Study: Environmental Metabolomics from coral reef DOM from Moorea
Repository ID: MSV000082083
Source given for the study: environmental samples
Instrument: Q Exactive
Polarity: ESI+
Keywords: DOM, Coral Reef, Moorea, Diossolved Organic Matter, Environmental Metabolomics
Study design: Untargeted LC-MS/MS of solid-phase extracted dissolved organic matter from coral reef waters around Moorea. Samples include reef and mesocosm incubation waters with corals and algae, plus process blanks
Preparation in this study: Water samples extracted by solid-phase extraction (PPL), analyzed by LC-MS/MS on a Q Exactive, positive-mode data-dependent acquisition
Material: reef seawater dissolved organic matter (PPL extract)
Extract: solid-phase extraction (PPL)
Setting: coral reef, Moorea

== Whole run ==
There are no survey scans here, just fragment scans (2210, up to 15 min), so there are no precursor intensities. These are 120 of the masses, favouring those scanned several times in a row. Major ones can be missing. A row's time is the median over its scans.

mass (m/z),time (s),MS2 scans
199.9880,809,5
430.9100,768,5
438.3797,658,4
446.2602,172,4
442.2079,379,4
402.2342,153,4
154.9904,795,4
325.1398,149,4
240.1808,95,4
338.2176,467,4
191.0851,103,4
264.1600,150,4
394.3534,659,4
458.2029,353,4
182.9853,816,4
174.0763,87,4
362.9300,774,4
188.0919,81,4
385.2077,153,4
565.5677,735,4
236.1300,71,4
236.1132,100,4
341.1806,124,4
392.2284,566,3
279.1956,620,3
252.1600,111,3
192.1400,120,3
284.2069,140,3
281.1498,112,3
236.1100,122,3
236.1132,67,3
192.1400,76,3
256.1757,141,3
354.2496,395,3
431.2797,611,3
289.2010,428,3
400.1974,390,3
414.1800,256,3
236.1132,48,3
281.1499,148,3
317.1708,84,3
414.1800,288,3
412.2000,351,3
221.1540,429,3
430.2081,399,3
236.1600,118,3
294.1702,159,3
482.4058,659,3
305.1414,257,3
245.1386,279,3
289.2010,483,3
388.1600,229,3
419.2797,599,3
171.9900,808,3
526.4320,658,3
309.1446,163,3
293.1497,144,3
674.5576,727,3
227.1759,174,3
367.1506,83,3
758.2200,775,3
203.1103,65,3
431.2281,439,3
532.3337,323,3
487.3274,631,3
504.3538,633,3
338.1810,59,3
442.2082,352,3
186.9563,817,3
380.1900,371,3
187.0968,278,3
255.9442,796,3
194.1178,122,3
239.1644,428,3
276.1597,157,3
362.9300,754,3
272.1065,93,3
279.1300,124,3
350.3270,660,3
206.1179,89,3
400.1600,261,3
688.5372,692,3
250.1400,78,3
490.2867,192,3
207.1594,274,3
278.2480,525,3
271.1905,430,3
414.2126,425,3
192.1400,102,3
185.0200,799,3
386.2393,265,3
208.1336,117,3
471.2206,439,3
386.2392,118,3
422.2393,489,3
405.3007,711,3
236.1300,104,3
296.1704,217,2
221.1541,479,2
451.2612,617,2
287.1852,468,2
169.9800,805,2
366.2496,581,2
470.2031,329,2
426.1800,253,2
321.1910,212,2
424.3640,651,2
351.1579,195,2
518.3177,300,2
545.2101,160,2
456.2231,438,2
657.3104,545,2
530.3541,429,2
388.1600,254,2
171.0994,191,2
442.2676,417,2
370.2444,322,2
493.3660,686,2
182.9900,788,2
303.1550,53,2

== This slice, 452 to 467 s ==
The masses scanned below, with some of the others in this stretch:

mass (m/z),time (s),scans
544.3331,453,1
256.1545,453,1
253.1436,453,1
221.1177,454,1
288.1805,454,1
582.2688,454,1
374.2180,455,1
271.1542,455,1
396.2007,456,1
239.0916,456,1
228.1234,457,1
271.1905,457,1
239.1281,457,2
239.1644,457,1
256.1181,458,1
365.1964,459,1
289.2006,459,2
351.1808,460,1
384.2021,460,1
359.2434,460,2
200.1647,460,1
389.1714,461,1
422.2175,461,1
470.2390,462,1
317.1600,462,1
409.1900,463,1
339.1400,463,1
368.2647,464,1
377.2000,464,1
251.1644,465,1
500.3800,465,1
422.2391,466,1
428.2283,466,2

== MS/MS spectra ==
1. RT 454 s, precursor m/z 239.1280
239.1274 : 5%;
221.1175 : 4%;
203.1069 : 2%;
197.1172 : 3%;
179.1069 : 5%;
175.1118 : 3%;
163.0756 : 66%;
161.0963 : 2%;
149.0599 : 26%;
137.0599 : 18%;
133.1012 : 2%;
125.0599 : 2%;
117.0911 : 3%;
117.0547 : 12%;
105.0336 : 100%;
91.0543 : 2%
The ion is C13H19O4+.
Assigned peaks: 239.1274 C13H19O4+ (precursor); 221.1175 C13H17O3+ loss of H2O; 179.1069 C11H15O2+ loss of C2H4O2; 163.0756 C10H11O2+ loss of C3H8O2; 149.0599 C9H9O2+ loss of C4H10O2; 137.0599 C8H9O2+ loss of C5H10O2; 117.0547 C5H9O3+ loss of C8H10O; 105.0336 C7H5O+ loss of C6H14O3

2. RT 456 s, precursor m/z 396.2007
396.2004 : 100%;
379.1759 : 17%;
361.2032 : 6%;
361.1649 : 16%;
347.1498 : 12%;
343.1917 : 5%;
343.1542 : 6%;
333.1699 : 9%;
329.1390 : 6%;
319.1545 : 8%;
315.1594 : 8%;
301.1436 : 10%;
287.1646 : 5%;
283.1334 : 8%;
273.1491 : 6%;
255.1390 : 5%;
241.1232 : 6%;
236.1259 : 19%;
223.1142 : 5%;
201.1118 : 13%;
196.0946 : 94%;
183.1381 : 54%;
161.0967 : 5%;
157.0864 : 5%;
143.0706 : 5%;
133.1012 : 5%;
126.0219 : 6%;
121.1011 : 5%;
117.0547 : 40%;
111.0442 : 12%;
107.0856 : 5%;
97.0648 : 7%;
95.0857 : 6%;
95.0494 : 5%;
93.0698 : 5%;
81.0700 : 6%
C20H30NO7+; most likely C20H26O7 as [M+NH4]+. No structure assigned.
Assigned peaks: 396.2004 C20H30NO7+ (precursor); 379.1759 C20H27O7+ loss of NH3; 361.1649 C20H25O6+ loss of H2O + NH3; 347.1498 C19H23O6+; 343.1542 C20H23O5+ loss of 2 H2O + NH3; 333.1699 C19H25O5+ loss of CH5NO2; 329.1390 C19H21O5+; 319.1545 C18H23O5+ loss of C2H7NO2; 315.1594 C19H23O4+; 301.1436 C18H21O4+; 287.1646 C18H23O3+ loss of C2H7NO4; 283.1334 C18H19O3+; 273.1491 C17H21O3+ loss of C3H9NO4; 255.1390 C17H19O2+; 201.1118 C10H17O4+ loss of C10H13NO3; 183.1381 C11H19O2+; 161.0967 C11H13O+; 157.0864 C8H13O3+; 143.0706 C7H11O3+; 133.1012 C10H13+; 121.1011 C9H13+; 117.0547 C5H9O3+; 111.0442 C6H7O2+; 107.0856 C8H11+; 97.0648 C6H9O+; 95.0857 C7H11+; 95.0494 C6H7O+; 93.0698 C7H9+; 81.0700 C6H9+

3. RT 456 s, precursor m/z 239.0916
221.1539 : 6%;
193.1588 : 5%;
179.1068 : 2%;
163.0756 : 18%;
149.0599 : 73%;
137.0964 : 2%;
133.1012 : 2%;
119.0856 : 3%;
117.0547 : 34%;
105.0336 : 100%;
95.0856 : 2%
C12H15O5+; most likely C12H14O5 as [M+H]+. No structure assigned.
Assigned peaks: 163.0756 C10H11O2+ loss of C2H4O3; 149.0599 C9H9O2+ loss of C3H6O3; 117.0547 C5H9O3+ loss of C7H6O2; 105.0336 C7H5O+ loss of C5H10O4

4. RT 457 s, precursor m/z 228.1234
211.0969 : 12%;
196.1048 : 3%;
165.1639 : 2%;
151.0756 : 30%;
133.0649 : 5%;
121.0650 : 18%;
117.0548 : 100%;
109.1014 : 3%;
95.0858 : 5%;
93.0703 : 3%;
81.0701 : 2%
The ion is C11H18NO4+. Class: Phenol ethers.
Assigned peaks: 211.0969 C11H15O4+ loss of NH3; 151.0756 C9H11O2+ loss of C2H7NO2; 133.0649 C9H9O+; 121.0650 C8H9O+ loss of C3H9NO3; 117.0548 C5H9O3+ loss of C6H9NO; 95.0858 C7H11+ loss of C4H7NO4

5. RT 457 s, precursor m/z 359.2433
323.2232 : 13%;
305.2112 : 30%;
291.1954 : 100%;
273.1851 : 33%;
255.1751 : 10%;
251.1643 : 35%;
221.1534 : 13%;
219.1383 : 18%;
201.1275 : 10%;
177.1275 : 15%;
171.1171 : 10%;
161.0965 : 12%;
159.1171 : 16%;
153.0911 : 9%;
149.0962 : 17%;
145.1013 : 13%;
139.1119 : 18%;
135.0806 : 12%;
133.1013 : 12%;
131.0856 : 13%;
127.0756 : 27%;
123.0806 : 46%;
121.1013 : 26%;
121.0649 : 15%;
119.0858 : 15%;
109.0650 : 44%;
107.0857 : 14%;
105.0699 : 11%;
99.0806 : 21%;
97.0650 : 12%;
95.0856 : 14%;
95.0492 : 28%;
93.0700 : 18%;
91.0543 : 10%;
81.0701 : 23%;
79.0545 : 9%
C19H35O6+; most likely C19H34O6 as [M+H]+. No structure assigned.
Assigned peaks: 323.2232 C19H31O4+ loss of 2 H2O; 305.2112 C19H29O3+ loss of 3 H2O; 291.1954 C18H27O3+; 273.1851 C18H25O2+; 255.1751 C18H23O+; 177.1275 C12H17O+; 171.1171 C13H15+; 161.0965 C11H13O+; 159.1171 C12H15+; 153.0911 C9H13O2+; 149.0962 C10H13O+; 145.1013 C11H13+; 139.1119 C9H15O+; 135.0806 C9H11O+; 133.1013 C10H13+; 131.0856 C10H11+; 127.0756 C7H11O2+; 123.0806 C8H11O+; 121.1013 C9H13+; 121.0649 C8H9O+; 119.0858 C9H11+; 109.0650 C7H9O+; 107.0857 C8H11+; 105.0699 C8H9+; 99.0806 C6H11O+; 97.0650 C6H9O+; 95.0856 C7H11+; 95.0492 C6H7O+; 93.0700 C7H9+; 91.0543 C7H7+; 81.0701 C6H9+; 79.0545 C6H7+

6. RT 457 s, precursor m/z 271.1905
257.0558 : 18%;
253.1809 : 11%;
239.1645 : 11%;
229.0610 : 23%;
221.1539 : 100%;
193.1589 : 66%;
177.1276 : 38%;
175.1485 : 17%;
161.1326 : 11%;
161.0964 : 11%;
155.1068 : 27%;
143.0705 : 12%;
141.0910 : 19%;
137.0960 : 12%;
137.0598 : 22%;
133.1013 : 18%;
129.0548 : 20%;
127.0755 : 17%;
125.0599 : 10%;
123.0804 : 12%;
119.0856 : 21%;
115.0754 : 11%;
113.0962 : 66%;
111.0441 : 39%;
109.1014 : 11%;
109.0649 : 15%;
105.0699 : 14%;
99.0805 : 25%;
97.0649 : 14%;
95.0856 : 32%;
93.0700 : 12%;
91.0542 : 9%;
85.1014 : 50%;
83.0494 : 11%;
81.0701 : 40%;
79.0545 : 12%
C15H27O4+; most likely C15H26O4 as [M+H]+. No structure assigned.
Assigned peaks: 253.1809 C15H25O3+ loss of H2O; 239.1645 C14H23O3+ loss of CH4O; 221.1539 C14H21O2+; 193.1589 C13H21O+ loss of C2H6O3; 177.1276 C12H17O+; 175.1485 C13H19+; 161.1326 C12H17+; 155.1068 C9H15O2+ loss of C6H12O2; 143.0705 C7H11O3+ loss of C8H16O; 141.0910 C8H13O2+ loss of C7H14O2; 137.0960 C9H13O+ loss of C6H14O3; 137.0598 C8H9O2+; 133.1013 C10H13+; 129.0548 C6H9O3+ loss of C9H18O; 127.0755 C7H11O2+ loss of C8H16O2; 125.0599 C7H9O2+ loss of C8H18O2; 123.0804 C8H11O+ loss of C7H16O3; 119.0856 C9H11+; 115.0754 C6H11O2+ loss of C9H16O2; 113.0962 C7H13O+ loss of C8H14O3; 111.0441 C6H7O2+ loss of C9H20O2; 109.1014 C8H13+ loss of C7H14O4; 109.0649 C7H9O+ loss of C8H18O3; 105.0699 C8H9+; 99.0805 C6H11O+ loss of C9H16O3; 97.0649 C6H9O+ loss of C9H18O3; 95.0856 C7H11+ loss of C8H16O4; 93.0700 C7H9+ loss of C8H18O4; 91.0542 C7H7+; 85.1014 C6H13+ loss of C9H14O4; 83.0494 C5H7O+ loss of C10H20O3; 81.0701 C6H9+ loss of C9H18O4; 79.0545 C6H7+ loss of C9H20O4

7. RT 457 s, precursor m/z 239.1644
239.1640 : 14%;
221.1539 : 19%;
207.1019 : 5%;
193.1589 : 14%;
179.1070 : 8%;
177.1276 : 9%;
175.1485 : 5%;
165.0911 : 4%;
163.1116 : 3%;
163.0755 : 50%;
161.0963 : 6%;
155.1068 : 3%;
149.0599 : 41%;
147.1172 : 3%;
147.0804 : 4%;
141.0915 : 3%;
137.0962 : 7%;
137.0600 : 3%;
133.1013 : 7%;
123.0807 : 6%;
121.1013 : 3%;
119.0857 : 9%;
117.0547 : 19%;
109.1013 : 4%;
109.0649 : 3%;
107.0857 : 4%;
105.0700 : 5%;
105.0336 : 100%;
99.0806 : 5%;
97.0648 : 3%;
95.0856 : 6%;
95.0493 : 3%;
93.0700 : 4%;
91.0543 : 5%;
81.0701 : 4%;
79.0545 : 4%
The ion is C14H23O3+.
Assigned peaks: 239.1640 C14H23O3+ (precursor); 221.1539 C14H21O2+ loss of H2O; 193.1589 C13H21O+ loss of CH2O2; 179.1070 C11H15O2+ loss of C3H8O; 177.1276 C12H17O+ loss of C2H6O2; 175.1485 C13H19+ loss of CH2O2 + H2O; 165.0911 C10H13O2+ loss of C4H10O; 161.0963 C11H13O+; 137.0962 C9H13O+ loss of C5H10O2; 133.1013 C10H13+ loss of C4H10O3; 123.0807 C8H11O+ loss of C6H12O2; 119.0857 C9H11+ loss of C5H12O3; 117.0547 C5H9O3+ loss of C9H14; 107.0857 C8H11+ loss of C6H12O3; 105.0700 C8H9+ loss of C6H14O3; 105.0336 C7H5O+; 99.0806 C6H11O+ loss of C8H12O2; 95.0856 C7H11+ loss of C7H12O3; 91.0543 C7H7+ loss of C7H16O3

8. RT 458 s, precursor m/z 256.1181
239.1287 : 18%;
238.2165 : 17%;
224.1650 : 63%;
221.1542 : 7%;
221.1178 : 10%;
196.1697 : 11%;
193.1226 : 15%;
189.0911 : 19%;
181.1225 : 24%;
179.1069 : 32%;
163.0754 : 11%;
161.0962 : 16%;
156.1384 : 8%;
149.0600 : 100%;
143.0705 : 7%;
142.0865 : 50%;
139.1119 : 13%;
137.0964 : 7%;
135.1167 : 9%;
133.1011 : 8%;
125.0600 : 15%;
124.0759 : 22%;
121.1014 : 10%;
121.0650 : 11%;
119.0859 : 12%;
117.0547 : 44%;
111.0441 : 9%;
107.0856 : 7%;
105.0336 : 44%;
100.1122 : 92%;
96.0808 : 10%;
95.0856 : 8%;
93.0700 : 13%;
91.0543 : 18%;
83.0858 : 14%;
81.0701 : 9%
Appears at about the same time as scan 3, and the two masses fit one molecule, C12H14O5, as [M+H]+ there and [M+NH4]+ here. So this ion is probably C12H18NO5+.
Assigned peaks: 181.1225 C11H17O2+ loss of CHNO3; 179.1069 C11H15O2+ loss of CH3NO3; 163.0754 C10H11O2+ loss of C2H7NO3; 161.0962 C11H13O+ loss of CH5NO4; 156.1384 C9H18NO+ loss of C3O4; 149.0600 C9H9O2+ loss of C3H9NO3; 143.0705 C7H11O3+ loss of C5H7NO2; 139.1119 C9H15O+ loss of C3H3NO4; 137.0964 C9H13O+ loss of C3H5NO4; 135.1167 C10H15+ loss of C2H3NO5; 133.1011 C10H13+ loss of C2H5NO5; 125.0600 C7H9O2+ loss of C5H9NO3; 121.1014 C9H13+ loss of C3H5NO5; 121.0650 C8H9O+ loss of C4H9NO4; 119.0859 C9H11+ loss of C3H7NO5; 117.0547 C5H9O3+ loss of C7H9NO2; 111.0441 C6H7O2+ loss of C6H11NO3; 107.0856 C8H11+ loss of C4H7NO5; 105.0336 C7H5O+ loss of C5H13NO4; 95.0856 C7H11+ loss of C5H7NO5; 93.0700 C7H9+ loss of C5H9NO5; 91.0543 C7H7+ loss of C5H11NO5; 83.0858 C6H11+ loss of C6H7NO5; 81.0701 C6H9+ loss of C6H9NO5

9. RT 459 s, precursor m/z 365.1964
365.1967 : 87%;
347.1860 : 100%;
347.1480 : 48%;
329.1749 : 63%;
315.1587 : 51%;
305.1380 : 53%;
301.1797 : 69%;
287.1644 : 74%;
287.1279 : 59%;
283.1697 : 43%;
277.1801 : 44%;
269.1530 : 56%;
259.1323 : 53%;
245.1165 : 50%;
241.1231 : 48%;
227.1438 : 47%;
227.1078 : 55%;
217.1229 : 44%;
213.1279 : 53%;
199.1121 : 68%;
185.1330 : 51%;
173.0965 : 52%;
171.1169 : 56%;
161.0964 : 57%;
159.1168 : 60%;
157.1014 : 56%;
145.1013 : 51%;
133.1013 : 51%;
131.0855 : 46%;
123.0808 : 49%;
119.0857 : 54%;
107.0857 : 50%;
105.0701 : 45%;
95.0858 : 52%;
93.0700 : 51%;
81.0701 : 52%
The ion is C20H29O6+.
Assigned peaks: 365.1967 C20H29O6+ (precursor); 347.1860 C20H27O5+ loss of H2O; 329.1749 C20H25O4+ loss of 2 H2O; 315.1587 C19H23O4+; 305.1380 C17H21O5+ loss of C3H8O; 301.1797 C19H25O3+ loss of CH2O2 + H2O; 287.1644 C18H23O3+ loss of C2H6O3; 287.1279 C17H19O4+; 283.1697 C19H23O2+; 277.1801 C17H25O3+ loss of C3H4O3; 227.1438 C16H19O+ loss of C4H10O5; 217.1229 C14H17O2+ loss of C6H12O4; 213.1279 C15H17O+ loss of C5H12O5; 199.1121 C14H15O+ loss of C6H14O5; 185.1330 C14H17+ loss of C6H12O6; 173.0965 C12H13O+ loss of C8H16O5; 171.1169 C13H15+ loss of C7H14O6; 161.0964 C11H13O+; 159.1168 C12H15+; 157.1014 C12H13+; 145.1013 C11H13+; 133.1013 C10H13+; 131.0855 C10H11+; 123.0808 C8H11O+; 119.0857 C9H11+; 107.0857 C8H11+; 105.0701 C8H9+; 95.0858 C7H11+; 93.0700 C7H9+; 81.0701 C6H9+

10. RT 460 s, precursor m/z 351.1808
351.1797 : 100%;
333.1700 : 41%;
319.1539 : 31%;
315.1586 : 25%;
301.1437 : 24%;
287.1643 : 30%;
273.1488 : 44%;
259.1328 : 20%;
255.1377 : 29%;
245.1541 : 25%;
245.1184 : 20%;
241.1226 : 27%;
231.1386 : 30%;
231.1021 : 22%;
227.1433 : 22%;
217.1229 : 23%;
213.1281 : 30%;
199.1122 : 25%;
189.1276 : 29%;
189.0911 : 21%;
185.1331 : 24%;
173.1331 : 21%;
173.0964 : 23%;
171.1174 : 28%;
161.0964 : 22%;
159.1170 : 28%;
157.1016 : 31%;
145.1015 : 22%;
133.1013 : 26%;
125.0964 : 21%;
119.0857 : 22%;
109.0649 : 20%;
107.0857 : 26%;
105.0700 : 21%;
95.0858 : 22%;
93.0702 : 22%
The ion is C19H27O6+.
Assigned peaks: 351.1797 C19H27O6+ (precursor); 333.1700 C19H25O5+ loss of H2O; 319.1539 C18H23O5+ loss of CH4O; 315.1586 C19H23O4+ loss of 2 H2O; 301.1437 C18H21O4+; 287.1643 C18H23O3+ loss of CH2O2 + H2O; 273.1488 C17H21O3+ loss of C2H6O3; 259.1328 C16H19O3+ loss of C3H8O3; 255.1377 C17H19O2+; 245.1541 C16H21O2+ loss of C3H6O4; 245.1184 C15H17O3+ loss of C4H10O3; 241.1226 C16H17O2+; 231.1386 C15H19O2+ loss of C4H8O4; 231.1021 C14H15O3+ loss of C5H12O3; 227.1433 C16H19O+ loss of C3H8O5; 217.1229 C14H17O2+ loss of C5H10O4; 213.1281 C15H17O+ loss of C4H10O5; 199.1122 C14H15O+ loss of C5H12O5; 189.1276 C13H17O+ loss of C6H10O5; 189.0911 C12H13O2+ loss of C7H14O4; 185.1331 C14H17+ loss of C5H10O6; 173.1331 C13H17+ loss of C6H10O6; 173.0964 C12H13O+ loss of C7H14O5; 171.1174 C13H15+ loss of C6H12O6; 161.0964 C11H13O+ loss of C8H14O5; 159.1170 C12H15+ loss of C7H12O6; 157.1016 C12H13+ loss of C7H14O6; 145.1015 C11H13+; 133.1013 C10H13+; 125.0964 C8H13O+; 119.0857 C9H11+; 109.0649 C7H9O+; 107.0857 C8H11+; 105.0700 C8H9+; 95.0858 C7H11+; 93.0702 C7H9+

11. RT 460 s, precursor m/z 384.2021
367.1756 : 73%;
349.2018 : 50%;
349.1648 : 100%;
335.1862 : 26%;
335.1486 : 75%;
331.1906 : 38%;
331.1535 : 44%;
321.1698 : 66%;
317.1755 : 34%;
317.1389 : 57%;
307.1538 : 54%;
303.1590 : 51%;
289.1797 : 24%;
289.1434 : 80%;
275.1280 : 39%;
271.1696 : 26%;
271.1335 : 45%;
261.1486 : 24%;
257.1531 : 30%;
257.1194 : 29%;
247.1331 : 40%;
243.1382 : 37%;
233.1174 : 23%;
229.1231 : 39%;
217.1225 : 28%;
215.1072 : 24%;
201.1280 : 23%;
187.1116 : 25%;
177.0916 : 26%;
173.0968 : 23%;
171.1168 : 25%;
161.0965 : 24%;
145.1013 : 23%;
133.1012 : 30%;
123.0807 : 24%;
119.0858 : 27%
C19H30NO7+; most likely C19H26O7 as [M+NH4]+. No structure assigned.
Assigned peaks: 367.1756 C19H27O7+ loss of NH3; 349.1648 C19H25O6+ loss of H2O + NH3; 335.1486 C18H23O6+; 331.1535 C19H23O5+ loss of 2 H2O + NH3; 321.1698 C18H25O5+ loss of CH5NO2; 317.1389 C18H21O5+; 307.1538 C17H23O5+ loss of C2H7NO2; 303.1590 C18H23O4+; 289.1797 C18H25O3+ loss of CH5NO4; 289.1434 C17H21O4+; 275.1280 C16H19O4+; 271.1696 C18H23O2+; 271.1335 C17H19O3+; 261.1486 C16H21O3+ loss of C3H9NO4; 257.1531 C17H21O2+; 247.1331 C15H19O3+ loss of C4H11NO4; 243.1382 C16H19O2+; 233.1174 C14H17O3+ loss of C5H13NO4; 217.1225 C14H17O2+ loss of C5H13NO5; 201.1280 C14H17O+ loss of C5H13NO6; 187.1116 C13H15O+ loss of C6H15NO6; 177.0916 C11H13O2+; 173.0968 C12H13O+; 171.1168 C13H15+; 161.0965 C11H13O+; 145.1013 C11H13+; 133.1012 C10H13+; 123.0807 C8H11O+; 119.0858 C9H11+

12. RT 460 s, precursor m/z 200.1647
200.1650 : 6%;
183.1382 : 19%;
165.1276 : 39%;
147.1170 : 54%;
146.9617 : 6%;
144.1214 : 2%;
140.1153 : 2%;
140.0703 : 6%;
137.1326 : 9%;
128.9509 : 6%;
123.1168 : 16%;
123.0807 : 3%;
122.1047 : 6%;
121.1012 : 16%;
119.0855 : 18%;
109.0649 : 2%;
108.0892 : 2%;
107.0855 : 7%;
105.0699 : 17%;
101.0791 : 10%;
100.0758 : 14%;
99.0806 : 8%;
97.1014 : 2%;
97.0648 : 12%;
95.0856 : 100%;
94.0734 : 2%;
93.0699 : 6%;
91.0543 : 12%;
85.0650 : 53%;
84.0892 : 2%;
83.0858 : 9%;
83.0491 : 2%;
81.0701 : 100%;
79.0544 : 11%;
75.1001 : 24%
The ion is C11H22NO2+.
Assigned peaks: 200.1650 C11H22NO2+ (precursor); 183.1382 C11H19O2+ loss of NH3; 165.1276 C11H17O+ loss of H2O + NH3; 147.1170 C11H15+ loss of 2 H2O + NH3; 137.1326 C10H17+ loss of CH5NO2; 123.1168 C9H15+ loss of C2H7NO2; 121.1012 C9H13+; 119.0855 C9H11+; 107.0855 C8H11+; 105.0699 C8H9+; 100.0758 C5H10NO+ loss of C6H12O; 99.0806 C6H11O+ loss of C5H11NO; 97.0648 C6H9O+ loss of C5H13NO; 95.0856 C7H11+ loss of C4H11NO2; 93.0699 C7H9+; 91.0543 C7H7+; 85.0650 C5H9O+ loss of C6H13NO; 83.0858 C6H11+ loss of C5H11NO2; 81.0701 C6H9+ loss of C5H13NO2; 79.0544 C6H7+

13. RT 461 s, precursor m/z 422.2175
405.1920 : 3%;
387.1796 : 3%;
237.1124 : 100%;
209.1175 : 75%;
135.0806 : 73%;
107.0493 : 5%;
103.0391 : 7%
Level 3: related to the [M+NH4]+ ion of Bisphenol A (2,3-dihydroxypropyl) glycidyl ether, CC(C)(c1ccc(OCC(O)CO)cc1)c1ccc(OCC2CO2)cc1, with +CH2O2 (+46.0055 Da). That gives C22H28O7 ([M+NH4]+). The link is tentative.
Assigned peaks: 387.1796 C22H27O6+ loss of H2O + NH3; 237.1124 C13H17O4+ loss of C9H15NO3; 209.1175 C12H17O3+; 135.0806 C9H11O+; 107.0493 C7H7O+

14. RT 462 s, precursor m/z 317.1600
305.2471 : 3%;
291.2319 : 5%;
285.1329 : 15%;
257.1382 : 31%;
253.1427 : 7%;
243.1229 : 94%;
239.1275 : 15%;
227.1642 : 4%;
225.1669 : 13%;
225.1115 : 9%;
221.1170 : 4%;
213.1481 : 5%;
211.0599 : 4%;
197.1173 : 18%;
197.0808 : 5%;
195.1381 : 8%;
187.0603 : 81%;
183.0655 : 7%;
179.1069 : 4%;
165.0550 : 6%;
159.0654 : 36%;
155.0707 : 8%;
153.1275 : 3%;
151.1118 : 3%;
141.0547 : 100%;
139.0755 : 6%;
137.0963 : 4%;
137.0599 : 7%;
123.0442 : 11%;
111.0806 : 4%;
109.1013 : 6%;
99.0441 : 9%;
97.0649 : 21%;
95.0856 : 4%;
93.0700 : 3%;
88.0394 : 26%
The ion is C15H25O7+.
Assigned peaks: 285.1329 C14H21O6+ loss of CH4O; 257.1382 C13H21O5+ loss of C2H4O2; 243.1229 C12H19O5+ loss of C3H6O2; 239.1275 C13H19O4+ loss of C2H6O3; 213.1481 C12H21O3+ loss of C3H4O4; 197.1173 C11H17O3+ loss of C4H8O4; 197.0808 C10H13O4+ loss of C5H12O3; 195.1381 C12H19O2+ loss of C3H6O5; 187.0603 C8H11O5+ loss of C7H14O2; 183.0655 C9H11O4+ loss of C6H14O3; 179.1069 C11H15O2+ loss of C4H10O5; 165.0550 C9H9O3+; 159.0654 C7H11O4+ loss of C8H14O3; 155.0707 C8H11O3+ loss of C7H14O4; 141.0547 C7H9O3+ loss of C8H16O4; 139.0755 C8H11O2+ loss of C7H14O5; 137.0599 C8H9O2+ loss of C7H16O5; 123.0442 C7H7O2+ loss of C8H18O5; 109.1013 C8H13+; 99.0441 C5H7O2+; 97.0649 C6H9O+

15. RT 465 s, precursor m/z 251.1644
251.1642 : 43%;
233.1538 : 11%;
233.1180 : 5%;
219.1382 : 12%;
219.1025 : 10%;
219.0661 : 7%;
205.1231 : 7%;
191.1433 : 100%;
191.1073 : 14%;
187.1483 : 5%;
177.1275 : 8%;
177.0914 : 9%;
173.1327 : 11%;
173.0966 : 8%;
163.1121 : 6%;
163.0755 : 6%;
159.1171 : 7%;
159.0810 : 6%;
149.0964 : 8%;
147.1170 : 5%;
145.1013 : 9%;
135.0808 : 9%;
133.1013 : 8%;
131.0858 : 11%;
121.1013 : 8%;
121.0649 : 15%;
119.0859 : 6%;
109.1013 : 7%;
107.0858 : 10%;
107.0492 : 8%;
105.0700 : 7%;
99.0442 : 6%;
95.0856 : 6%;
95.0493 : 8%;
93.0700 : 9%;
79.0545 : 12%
The ion is C15H23O3+.
Assigned peaks: 251.1642 C15H23O3+ (precursor); 233.1538 C15H21O2+ loss of H2O; 219.1382 C14H19O2+ loss of CH4O; 205.1231 C13H17O2+ loss of C2H6O; 191.1433 C13H19O+ loss of C2H4O2; 191.1073 C12H15O2+ loss of C3H8O; 187.1483 C14H19+ loss of CH2O2 + H2O; 177.1275 C12H17O+ loss of C3H6O2; 177.0914 C11H13O2+ loss of C4H10O; 173.1327 C13H17+ loss of C2H6O3; 173.0966 C12H13O+; 163.1121 C11H15O+ loss of C4H8O2; 163.0755 C10H11O2+ loss of C5H12O; 159.1171 C12H15+ loss of C3H8O3; 149.0964 C10H13O+ loss of C5H10O2; 147.1170 C11H15+ loss of C4H8O3; 145.1013 C11H13+ loss of C4H10O3; 135.0808 C9H11O+ loss of C6H12O2; 133.1013 C10H13+ loss of C5H10O3; 131.0858 C10H11+ loss of C5H12O3; 121.1013 C9H13+ loss of C6H10O3; 121.0649 C8H9O+ loss of C7H14O2; 119.0859 C9H11+ loss of C6H12O3; 109.1013 C8H13+ loss of C7H10O3; 107.0858 C8H11+ loss of C7H12O3; 107.0492 C7H7O+ loss of C8H16O2; 105.0700 C8H9+ loss of C7H14O3; 99.0442 C5H7O2+ loss of C10H16O; 95.0856 C7H11+ loss of C8H12O3; 95.0493 C6H7O+ loss of C9H16O2; 93.0700 C7H9+ loss of C8H14O3; 79.0545 C6H7+ loss of C9H16O3

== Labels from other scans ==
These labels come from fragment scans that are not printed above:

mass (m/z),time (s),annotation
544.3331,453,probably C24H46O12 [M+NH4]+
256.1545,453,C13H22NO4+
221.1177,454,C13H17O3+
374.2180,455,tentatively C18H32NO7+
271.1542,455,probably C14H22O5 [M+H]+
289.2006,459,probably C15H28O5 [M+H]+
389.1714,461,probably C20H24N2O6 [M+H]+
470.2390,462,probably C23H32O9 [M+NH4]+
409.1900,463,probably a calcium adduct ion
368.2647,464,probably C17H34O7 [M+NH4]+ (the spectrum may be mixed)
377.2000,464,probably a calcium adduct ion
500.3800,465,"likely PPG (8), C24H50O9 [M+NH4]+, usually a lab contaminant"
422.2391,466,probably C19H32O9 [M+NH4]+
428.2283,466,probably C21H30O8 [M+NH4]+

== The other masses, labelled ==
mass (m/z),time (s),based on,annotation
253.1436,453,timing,probably [M+H-H2O]+ of the molecule that gives 271.1542 (C14H22O5)
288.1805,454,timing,probably [M+NH4]+ of the molecule that gives 271.1542 (C14H22O5)
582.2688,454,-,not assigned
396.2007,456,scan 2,probably C20H26O7 [M+NH4]+
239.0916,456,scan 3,probably C12H14O5 [M+H]+
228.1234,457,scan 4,C11H18NO4+
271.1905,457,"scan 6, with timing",probably [M+H-H2O]+ of the molecule that gives 289.2006 (C15H28O5)
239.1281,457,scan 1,C13H19O4+
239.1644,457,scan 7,C14H23O3+
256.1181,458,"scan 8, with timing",probably [M+NH4]+ of the molecule that gives 239.0916 (C12H14O5)
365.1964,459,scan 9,C20H29O6+
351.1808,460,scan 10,C19H27O6+
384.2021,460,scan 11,probably C19H26O7 [M+NH4]+
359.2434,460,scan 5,probably C19H34O6 [M+H]+
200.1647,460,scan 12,C11H22NO2+
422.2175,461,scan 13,probably C22H28O7 [M+NH4]+
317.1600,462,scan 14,C15H25O7+
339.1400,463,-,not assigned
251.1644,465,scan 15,C15H23O3+

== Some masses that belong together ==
- At 455 s, 3 masses probably come from one molecule, C14H22O5: 271.1542 [M+H]+, 288.1805 [M+NH4]+ and 253.1436 [M+H-H2O]+.
- At 456 s, 2 masses probably come from one molecule, C12H14O5: 239.0916 [M+H]+ and 256.1181 [M+NH4]+.
- At 459 s, 2 masses probably come from one molecule, C15H28O5: 289.2006 [M+H]+ and 271.1905 [M+H-H2O]+.